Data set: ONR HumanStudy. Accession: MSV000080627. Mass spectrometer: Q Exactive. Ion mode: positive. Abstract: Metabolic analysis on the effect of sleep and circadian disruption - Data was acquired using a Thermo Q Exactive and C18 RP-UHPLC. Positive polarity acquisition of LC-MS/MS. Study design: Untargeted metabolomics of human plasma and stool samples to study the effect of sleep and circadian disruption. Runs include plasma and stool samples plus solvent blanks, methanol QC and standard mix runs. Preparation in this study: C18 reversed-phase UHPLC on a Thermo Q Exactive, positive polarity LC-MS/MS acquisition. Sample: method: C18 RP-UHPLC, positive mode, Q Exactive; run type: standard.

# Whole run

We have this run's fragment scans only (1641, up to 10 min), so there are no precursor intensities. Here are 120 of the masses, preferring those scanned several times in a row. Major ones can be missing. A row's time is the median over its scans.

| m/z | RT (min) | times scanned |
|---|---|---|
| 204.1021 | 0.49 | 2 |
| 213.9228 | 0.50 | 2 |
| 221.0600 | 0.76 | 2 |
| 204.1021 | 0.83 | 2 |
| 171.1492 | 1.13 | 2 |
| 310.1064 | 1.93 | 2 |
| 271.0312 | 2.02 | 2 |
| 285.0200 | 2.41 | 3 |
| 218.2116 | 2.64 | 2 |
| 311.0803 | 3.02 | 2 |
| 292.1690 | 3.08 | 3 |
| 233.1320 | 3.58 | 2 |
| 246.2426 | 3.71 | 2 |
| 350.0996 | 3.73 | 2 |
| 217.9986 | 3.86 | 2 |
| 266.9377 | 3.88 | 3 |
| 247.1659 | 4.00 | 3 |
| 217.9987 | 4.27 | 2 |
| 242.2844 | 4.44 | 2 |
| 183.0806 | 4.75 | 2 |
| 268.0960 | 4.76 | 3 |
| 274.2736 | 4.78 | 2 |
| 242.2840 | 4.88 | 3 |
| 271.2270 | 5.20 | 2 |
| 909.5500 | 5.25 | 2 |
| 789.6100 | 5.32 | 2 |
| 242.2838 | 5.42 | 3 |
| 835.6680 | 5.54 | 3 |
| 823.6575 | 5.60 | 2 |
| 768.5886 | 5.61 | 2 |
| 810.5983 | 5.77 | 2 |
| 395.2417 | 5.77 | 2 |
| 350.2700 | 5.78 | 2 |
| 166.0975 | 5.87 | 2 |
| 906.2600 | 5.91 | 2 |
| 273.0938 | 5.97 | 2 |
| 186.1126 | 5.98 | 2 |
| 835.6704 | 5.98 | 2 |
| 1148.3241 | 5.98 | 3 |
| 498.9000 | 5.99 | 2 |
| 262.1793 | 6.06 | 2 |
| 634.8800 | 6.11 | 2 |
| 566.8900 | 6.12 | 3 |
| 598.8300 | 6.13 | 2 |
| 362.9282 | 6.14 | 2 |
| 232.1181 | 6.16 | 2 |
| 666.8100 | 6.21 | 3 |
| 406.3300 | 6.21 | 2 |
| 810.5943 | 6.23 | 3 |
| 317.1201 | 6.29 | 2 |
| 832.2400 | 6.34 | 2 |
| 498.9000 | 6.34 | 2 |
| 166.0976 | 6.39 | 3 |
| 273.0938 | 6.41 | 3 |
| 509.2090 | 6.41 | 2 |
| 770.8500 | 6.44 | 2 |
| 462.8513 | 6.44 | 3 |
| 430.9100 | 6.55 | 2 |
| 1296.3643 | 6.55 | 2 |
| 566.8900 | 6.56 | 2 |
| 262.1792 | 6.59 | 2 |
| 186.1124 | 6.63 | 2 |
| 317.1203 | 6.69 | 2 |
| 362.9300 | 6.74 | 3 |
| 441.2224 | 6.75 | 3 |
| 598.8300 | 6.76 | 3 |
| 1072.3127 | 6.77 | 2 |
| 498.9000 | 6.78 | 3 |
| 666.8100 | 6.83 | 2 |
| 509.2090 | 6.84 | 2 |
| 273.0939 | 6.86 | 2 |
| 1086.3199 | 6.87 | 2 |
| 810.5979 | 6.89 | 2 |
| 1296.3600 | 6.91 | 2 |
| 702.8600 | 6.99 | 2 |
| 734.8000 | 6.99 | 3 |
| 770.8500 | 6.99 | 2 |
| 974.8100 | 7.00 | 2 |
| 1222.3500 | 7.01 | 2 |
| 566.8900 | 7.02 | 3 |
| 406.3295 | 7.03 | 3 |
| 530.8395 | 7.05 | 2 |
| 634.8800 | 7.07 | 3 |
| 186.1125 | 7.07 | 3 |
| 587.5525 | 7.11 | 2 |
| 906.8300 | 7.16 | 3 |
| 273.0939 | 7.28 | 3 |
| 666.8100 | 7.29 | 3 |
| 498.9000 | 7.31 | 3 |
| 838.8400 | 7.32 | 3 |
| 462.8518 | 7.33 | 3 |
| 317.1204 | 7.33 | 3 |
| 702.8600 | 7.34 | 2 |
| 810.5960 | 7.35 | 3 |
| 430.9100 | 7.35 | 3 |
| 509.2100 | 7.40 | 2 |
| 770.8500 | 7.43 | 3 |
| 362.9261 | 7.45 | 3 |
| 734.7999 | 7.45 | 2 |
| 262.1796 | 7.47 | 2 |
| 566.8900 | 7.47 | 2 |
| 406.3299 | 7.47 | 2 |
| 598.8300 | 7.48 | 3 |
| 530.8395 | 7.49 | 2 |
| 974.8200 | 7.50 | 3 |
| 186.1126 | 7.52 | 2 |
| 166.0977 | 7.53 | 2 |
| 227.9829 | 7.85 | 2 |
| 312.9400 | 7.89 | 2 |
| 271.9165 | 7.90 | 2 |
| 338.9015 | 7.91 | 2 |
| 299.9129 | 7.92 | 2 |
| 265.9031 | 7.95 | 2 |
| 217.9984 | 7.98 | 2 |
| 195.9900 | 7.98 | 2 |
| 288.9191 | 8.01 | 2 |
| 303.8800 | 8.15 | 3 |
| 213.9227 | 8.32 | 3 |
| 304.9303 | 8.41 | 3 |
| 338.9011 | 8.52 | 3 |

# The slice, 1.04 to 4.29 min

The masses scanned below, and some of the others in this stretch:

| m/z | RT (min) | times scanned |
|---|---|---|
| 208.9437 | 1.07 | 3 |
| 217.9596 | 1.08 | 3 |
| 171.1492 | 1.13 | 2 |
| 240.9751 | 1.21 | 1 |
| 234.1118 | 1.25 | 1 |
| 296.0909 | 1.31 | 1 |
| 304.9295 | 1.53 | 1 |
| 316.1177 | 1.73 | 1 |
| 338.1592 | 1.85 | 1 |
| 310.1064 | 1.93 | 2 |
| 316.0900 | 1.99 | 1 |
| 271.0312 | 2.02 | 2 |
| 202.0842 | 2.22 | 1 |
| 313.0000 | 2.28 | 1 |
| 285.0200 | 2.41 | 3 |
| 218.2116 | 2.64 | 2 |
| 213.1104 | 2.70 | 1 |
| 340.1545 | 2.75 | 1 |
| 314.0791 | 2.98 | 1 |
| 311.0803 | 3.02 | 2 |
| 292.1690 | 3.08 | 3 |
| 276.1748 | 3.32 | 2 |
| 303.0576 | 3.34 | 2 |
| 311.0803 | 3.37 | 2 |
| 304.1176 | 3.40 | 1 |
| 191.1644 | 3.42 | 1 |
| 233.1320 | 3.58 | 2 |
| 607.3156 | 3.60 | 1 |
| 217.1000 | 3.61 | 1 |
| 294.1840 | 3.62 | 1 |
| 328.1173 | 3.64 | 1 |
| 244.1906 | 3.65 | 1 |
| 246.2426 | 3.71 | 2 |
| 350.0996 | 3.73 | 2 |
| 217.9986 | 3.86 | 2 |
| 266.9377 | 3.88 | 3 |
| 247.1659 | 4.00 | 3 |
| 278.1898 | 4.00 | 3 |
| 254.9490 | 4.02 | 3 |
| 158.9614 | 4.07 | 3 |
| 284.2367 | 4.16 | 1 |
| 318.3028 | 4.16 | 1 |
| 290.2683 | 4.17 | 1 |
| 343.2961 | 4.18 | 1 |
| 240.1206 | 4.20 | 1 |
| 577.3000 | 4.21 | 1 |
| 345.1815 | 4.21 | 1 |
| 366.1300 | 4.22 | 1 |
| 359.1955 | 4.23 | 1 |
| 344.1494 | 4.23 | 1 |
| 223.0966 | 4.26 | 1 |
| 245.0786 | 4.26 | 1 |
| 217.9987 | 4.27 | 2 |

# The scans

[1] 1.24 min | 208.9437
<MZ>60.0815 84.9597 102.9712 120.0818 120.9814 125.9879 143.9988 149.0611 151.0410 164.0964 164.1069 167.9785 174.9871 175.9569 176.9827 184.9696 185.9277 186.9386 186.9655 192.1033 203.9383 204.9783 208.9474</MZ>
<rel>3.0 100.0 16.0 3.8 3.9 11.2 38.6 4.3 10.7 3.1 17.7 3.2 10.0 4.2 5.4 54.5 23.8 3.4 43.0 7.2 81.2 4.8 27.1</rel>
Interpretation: Reads as inorganic or metal-containing ion. Estimated probability 0.80.

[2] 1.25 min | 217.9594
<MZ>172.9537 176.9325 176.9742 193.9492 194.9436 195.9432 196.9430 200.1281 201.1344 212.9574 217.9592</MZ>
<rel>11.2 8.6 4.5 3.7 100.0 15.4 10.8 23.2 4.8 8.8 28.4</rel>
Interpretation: Reads as inorganic or metal-containing ion. Estimated probability 0.80.

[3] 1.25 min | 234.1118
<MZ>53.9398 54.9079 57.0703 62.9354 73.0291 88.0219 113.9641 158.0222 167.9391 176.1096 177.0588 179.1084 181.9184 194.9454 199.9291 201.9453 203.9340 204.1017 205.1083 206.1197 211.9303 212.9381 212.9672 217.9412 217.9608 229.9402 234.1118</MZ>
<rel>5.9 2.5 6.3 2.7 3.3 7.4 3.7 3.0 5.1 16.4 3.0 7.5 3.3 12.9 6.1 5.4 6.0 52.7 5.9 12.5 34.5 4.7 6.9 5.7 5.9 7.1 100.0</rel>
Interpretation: Best ion formula, uncertain: C13H16NO3+. This spectrum alone may not be enough to confirm it.

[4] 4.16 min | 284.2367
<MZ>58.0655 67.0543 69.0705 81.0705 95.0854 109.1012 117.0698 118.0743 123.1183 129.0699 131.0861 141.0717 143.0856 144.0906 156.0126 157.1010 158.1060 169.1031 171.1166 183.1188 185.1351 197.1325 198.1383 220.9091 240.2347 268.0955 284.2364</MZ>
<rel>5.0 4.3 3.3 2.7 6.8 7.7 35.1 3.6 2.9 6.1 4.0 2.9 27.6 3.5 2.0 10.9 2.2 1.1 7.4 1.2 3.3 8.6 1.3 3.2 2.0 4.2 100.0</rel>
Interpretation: Ion C20H30N+, likely [M+H]+ of C20H29N; structure open. Estimated probability 0.89.
Possible structures for C20H29N [M+H]+ (probability):
- CN(C)CCC=C1c2ccccc2CCC2CCCCC12 28%
- something else 72%
Peak formulas, by exact mass:
- m/z 58.0655 C3H8N+
- m/z 67.0543 C5H7+
- m/z 69.0705 C5H9+
- m/z 81.0705 C6H9+
- m/z 95.0854 C7H11+
- m/z 109.1012 C8H13+
- m/z 117.0698 C9H9+
- m/z 129.0699 C10H9+
- m/z 131.0861 C10H11+
- m/z 143.0856 C11H11+
- m/z 157.1010 C12H13+
- m/z 171.1166 C13H15+
- m/z 197.1325 C15H17+ loss of C5H13N
- m/z 284.2364 precursor

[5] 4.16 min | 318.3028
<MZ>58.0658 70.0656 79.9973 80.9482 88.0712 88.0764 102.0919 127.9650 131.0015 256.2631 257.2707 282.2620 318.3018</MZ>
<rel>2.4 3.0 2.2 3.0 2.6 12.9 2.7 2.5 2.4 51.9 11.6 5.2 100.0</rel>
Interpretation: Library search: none. No confident formula.

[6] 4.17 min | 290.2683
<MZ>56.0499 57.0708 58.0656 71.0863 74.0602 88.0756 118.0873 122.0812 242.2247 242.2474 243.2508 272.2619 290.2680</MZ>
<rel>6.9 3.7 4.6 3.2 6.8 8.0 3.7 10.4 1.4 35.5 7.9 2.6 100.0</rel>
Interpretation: Ion C16H36NO3+, likely [M+H]+ of C16H35NO3; structure open. Estimated probability 0.90. Likely class: Organonitrogen compounds.
Possible structures for C16H35NO3 [M+H]+ (probability):
- N,N-bis(2-hydroxyethyl)dodecan-1-amine oxide, CCCCCCCCCCCC[N+]([O-])(CCO)CCO 49%
- something else 51%
Peak formulas, by exact mass:
- m/z 56.0499 C3H6N+
- m/z 57.0708 C4H9+
- m/z 58.0656 C3H8N+
- m/z 71.0863 C5H11+
- m/z 74.0602 C3H8NO+
- m/z 88.0756 C4H10NO+
- m/z 122.0812 C4H12NO3+
- m/z 242.2474 C15H32NO+ loss of CH4O2
- m/z 290.2680 precursor

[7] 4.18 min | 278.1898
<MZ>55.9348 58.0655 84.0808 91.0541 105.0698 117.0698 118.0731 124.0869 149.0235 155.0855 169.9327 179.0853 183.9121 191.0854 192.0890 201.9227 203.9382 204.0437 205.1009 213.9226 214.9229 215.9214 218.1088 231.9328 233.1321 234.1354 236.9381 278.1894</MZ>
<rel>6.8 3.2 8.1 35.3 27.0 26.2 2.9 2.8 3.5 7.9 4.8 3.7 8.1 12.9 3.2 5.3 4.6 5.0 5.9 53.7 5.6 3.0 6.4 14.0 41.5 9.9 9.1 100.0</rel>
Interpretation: Composition C20H24N+; not identified further. Estimated probability 1.00. Likely class: Dibenzocycloheptenes.
Peak formulas, by exact mass:
- m/z 58.0655 C3H8N+
- m/z 84.0808 C5H10N+
- m/z 91.0541 C7H7+
- m/z 105.0698 C8H9+
- m/z 117.0698 C9H9+
- m/z 155.0855 C12H11+
- m/z 179.0853 C14H11+ loss of C6H13N
- m/z 191.0854 C15H11+ loss of C5H13N
- m/z 205.1009 C16H13+ loss of C4H11N
- m/z 218.1088 C17H14+•
- m/z 233.1321 C18H17+ loss of C2H7N
- m/z 278.1894 precursor

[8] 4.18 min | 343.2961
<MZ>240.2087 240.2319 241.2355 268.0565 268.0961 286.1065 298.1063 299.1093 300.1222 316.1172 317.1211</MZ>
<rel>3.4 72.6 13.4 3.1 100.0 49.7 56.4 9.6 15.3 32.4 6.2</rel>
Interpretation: Best ion formula, uncertain: C19H39N2O3+. A better scan would help confirm this. Much of the strong signal is not assigned to this ion.

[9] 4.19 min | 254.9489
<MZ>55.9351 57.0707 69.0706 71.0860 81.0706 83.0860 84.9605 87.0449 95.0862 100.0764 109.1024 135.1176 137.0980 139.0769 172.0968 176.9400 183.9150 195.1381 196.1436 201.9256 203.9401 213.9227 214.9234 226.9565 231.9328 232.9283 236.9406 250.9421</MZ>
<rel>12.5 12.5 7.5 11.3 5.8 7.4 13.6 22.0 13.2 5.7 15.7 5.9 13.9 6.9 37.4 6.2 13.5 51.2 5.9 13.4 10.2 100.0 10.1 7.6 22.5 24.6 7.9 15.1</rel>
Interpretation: Reads as inorganic or metal-containing ion. A better scan would help confirm this. Estimated probability 0.78.

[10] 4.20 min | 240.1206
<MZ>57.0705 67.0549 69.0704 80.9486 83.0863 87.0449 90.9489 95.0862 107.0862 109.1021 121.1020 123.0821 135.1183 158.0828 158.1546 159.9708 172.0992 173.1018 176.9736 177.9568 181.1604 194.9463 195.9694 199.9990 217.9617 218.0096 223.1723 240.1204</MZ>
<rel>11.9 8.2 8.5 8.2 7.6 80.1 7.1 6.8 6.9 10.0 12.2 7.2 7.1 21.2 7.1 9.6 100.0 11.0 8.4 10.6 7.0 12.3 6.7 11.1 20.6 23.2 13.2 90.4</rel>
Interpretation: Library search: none. No confident formula.

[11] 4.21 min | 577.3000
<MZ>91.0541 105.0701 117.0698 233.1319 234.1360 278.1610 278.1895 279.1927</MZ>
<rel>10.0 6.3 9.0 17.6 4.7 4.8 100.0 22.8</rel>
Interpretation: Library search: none. No confident formula.

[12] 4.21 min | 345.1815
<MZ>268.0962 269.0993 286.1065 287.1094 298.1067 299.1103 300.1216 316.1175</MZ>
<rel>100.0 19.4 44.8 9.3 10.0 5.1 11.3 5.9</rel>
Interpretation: Best ion formula, uncertain: C19H25N2O4+. A better scan would help confirm this. Estimated probability 0.74.
Possible structures for C19H21NO4 [M+NH4]+ (probability):
- CC(C)OC(=O)c1cc2cc3c4c(c2oc1=O)CCCN4CCC3 27%
- something else 73%
Peak formulas, by exact mass:
- m/z 268.0962 C16H14NO3+
- m/z 286.1065 C16H16NO4+ loss of C3H9N
- m/z 300.1216 C17H18NO4+ loss of C2H7N

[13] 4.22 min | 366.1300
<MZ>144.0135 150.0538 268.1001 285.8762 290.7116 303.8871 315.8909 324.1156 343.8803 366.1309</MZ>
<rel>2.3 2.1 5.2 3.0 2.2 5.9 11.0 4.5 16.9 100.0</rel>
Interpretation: Composition C19H21NNaO5+; not identified further. Another ion of the same compound would help confirm this.

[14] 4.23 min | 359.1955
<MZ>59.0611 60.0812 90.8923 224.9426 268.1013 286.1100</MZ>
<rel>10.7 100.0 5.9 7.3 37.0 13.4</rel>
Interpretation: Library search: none. No confident formula.

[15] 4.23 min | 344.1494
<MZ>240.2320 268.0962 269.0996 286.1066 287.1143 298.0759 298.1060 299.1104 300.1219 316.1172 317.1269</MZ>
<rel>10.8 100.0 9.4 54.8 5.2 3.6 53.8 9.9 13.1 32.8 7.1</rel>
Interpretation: Ion C19H22NO5+, likely [M+H]+ of C19H21NO5; structure open. Estimated probability 0.84.
Peak formulas, by exact mass:
- m/z 268.0962 C16H14NO3+ loss of C3H8O2
- m/z 286.1066 C16H16NO4+ loss of C3H6O
- m/z 298.1060 C17H16NO4+ loss of C2H6O
- m/z 300.1219 C17H18NO4+ loss of C2H4O
- m/z 316.1172 C17H18NO5+ loss of C2H4

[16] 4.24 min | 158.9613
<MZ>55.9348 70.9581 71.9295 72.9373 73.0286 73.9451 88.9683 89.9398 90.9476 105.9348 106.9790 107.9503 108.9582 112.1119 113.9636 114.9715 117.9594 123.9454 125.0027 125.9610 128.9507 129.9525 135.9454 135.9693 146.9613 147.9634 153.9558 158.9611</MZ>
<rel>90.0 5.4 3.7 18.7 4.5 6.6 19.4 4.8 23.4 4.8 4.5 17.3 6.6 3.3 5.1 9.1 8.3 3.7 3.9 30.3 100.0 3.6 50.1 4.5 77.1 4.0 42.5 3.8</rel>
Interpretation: Reads as salt cluster ion. Estimated probability 0.80.

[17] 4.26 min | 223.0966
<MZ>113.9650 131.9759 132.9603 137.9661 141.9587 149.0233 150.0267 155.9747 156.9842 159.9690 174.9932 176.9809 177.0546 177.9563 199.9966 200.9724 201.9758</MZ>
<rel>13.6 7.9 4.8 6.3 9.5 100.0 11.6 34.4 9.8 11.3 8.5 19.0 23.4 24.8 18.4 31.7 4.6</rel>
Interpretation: Best structure, with high confidence: Diethyl phthalate, CCOC(=O)c1ccccc1C(=O)OCC (C12H14O4, [M+H]+). Much of the strong signal is not assigned to this ion.

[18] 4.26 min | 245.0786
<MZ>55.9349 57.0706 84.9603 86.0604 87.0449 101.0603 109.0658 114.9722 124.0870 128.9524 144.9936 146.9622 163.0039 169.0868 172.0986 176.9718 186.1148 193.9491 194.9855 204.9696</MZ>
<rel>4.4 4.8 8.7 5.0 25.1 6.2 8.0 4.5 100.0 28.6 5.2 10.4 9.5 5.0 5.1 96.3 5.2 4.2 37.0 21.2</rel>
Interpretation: Appears at about the same time as scan 17, and together they fit one molecule, C12H14O4, as [M+H]+ there and [M+Na]+ here. So this ion is probably C12H14NaO4+.

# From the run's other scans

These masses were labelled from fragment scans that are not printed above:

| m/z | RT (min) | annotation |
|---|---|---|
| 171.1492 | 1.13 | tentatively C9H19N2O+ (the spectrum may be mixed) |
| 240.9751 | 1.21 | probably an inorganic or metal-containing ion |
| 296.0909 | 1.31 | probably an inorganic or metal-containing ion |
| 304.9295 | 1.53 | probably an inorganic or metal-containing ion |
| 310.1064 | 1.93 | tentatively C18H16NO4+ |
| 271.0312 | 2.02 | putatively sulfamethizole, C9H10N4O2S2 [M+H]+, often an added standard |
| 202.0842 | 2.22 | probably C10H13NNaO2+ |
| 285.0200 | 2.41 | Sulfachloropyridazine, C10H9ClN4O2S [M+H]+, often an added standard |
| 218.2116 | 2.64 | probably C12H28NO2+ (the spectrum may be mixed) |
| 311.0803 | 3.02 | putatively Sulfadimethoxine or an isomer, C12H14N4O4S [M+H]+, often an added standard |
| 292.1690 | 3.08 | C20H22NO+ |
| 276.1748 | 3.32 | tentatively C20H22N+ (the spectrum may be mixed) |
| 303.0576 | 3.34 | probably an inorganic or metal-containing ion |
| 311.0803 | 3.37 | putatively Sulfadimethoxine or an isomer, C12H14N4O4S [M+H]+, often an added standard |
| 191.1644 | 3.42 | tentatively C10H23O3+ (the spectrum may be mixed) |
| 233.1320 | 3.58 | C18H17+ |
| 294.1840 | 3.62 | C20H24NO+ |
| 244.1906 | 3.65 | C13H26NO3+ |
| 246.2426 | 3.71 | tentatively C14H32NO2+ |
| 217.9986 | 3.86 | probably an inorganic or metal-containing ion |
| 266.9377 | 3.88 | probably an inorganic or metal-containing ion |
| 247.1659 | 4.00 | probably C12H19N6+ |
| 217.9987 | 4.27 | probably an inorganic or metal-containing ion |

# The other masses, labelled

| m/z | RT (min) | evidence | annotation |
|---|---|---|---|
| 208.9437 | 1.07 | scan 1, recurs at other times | probably an inorganic or metal-containing ion (perhaps background, or a peak's tail) |
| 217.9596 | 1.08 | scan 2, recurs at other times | probably an inorganic or metal-containing ion (perhaps background, or a peak's tail) |
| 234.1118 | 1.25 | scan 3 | tentatively C13H16NO3+ |
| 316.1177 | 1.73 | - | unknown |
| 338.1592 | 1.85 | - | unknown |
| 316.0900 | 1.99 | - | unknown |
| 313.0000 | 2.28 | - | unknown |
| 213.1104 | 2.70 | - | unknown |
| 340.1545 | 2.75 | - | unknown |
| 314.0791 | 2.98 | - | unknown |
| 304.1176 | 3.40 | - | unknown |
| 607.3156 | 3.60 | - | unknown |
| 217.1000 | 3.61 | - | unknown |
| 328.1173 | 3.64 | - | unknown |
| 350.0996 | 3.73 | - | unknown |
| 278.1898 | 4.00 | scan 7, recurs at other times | C20H24N+ (perhaps background, or a peak's tail) |
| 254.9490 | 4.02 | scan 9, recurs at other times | probably an inorganic or metal-containing ion (perhaps background, or a peak's tail) |
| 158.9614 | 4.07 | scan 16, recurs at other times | probably a salt cluster ion (perhaps background, or a peak's tail) |
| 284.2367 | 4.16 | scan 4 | probably C20H29N [M+H]+ |
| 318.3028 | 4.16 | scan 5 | unknown |
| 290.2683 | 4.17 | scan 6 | probably C16H35NO3 [M+H]+ |
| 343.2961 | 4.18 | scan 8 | tentatively C19H39N2O3+ (the spectrum may be mixed) |
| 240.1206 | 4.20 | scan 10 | unknown |
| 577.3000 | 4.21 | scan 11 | unknown |
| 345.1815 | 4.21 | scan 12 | tentatively C19H25N2O4+ |
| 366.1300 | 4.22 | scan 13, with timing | probably [M+Na]+ of the molecule that gives 344.1494 (C19H21NO5) |
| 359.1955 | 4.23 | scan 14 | unknown |
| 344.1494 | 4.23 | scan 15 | probably C19H21NO5 [M+H]+ |
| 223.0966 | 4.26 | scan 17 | likely Diethyl phthalate, C12H14O4 [M+H]+ (the spectrum may be mixed), usually a lab contaminant |
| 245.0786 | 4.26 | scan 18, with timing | probably [M+Na]+ of the molecule that gives 223.0966 (likely Diethyl phthalate), usually a lab contaminant |

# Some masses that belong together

- At 4.23 min, 2 masses probably come from one molecule, C19H21NO5: 344.1494 [M+H]+ and 366.1300 [M+Na]+.
- At 4.26 min, 2 masses probably come from one molecule, likely Diethyl phthalate (C12H14O4), usually a lab contaminant: 223.0966 [M+H]+ and 245.0786 [M+Na]+.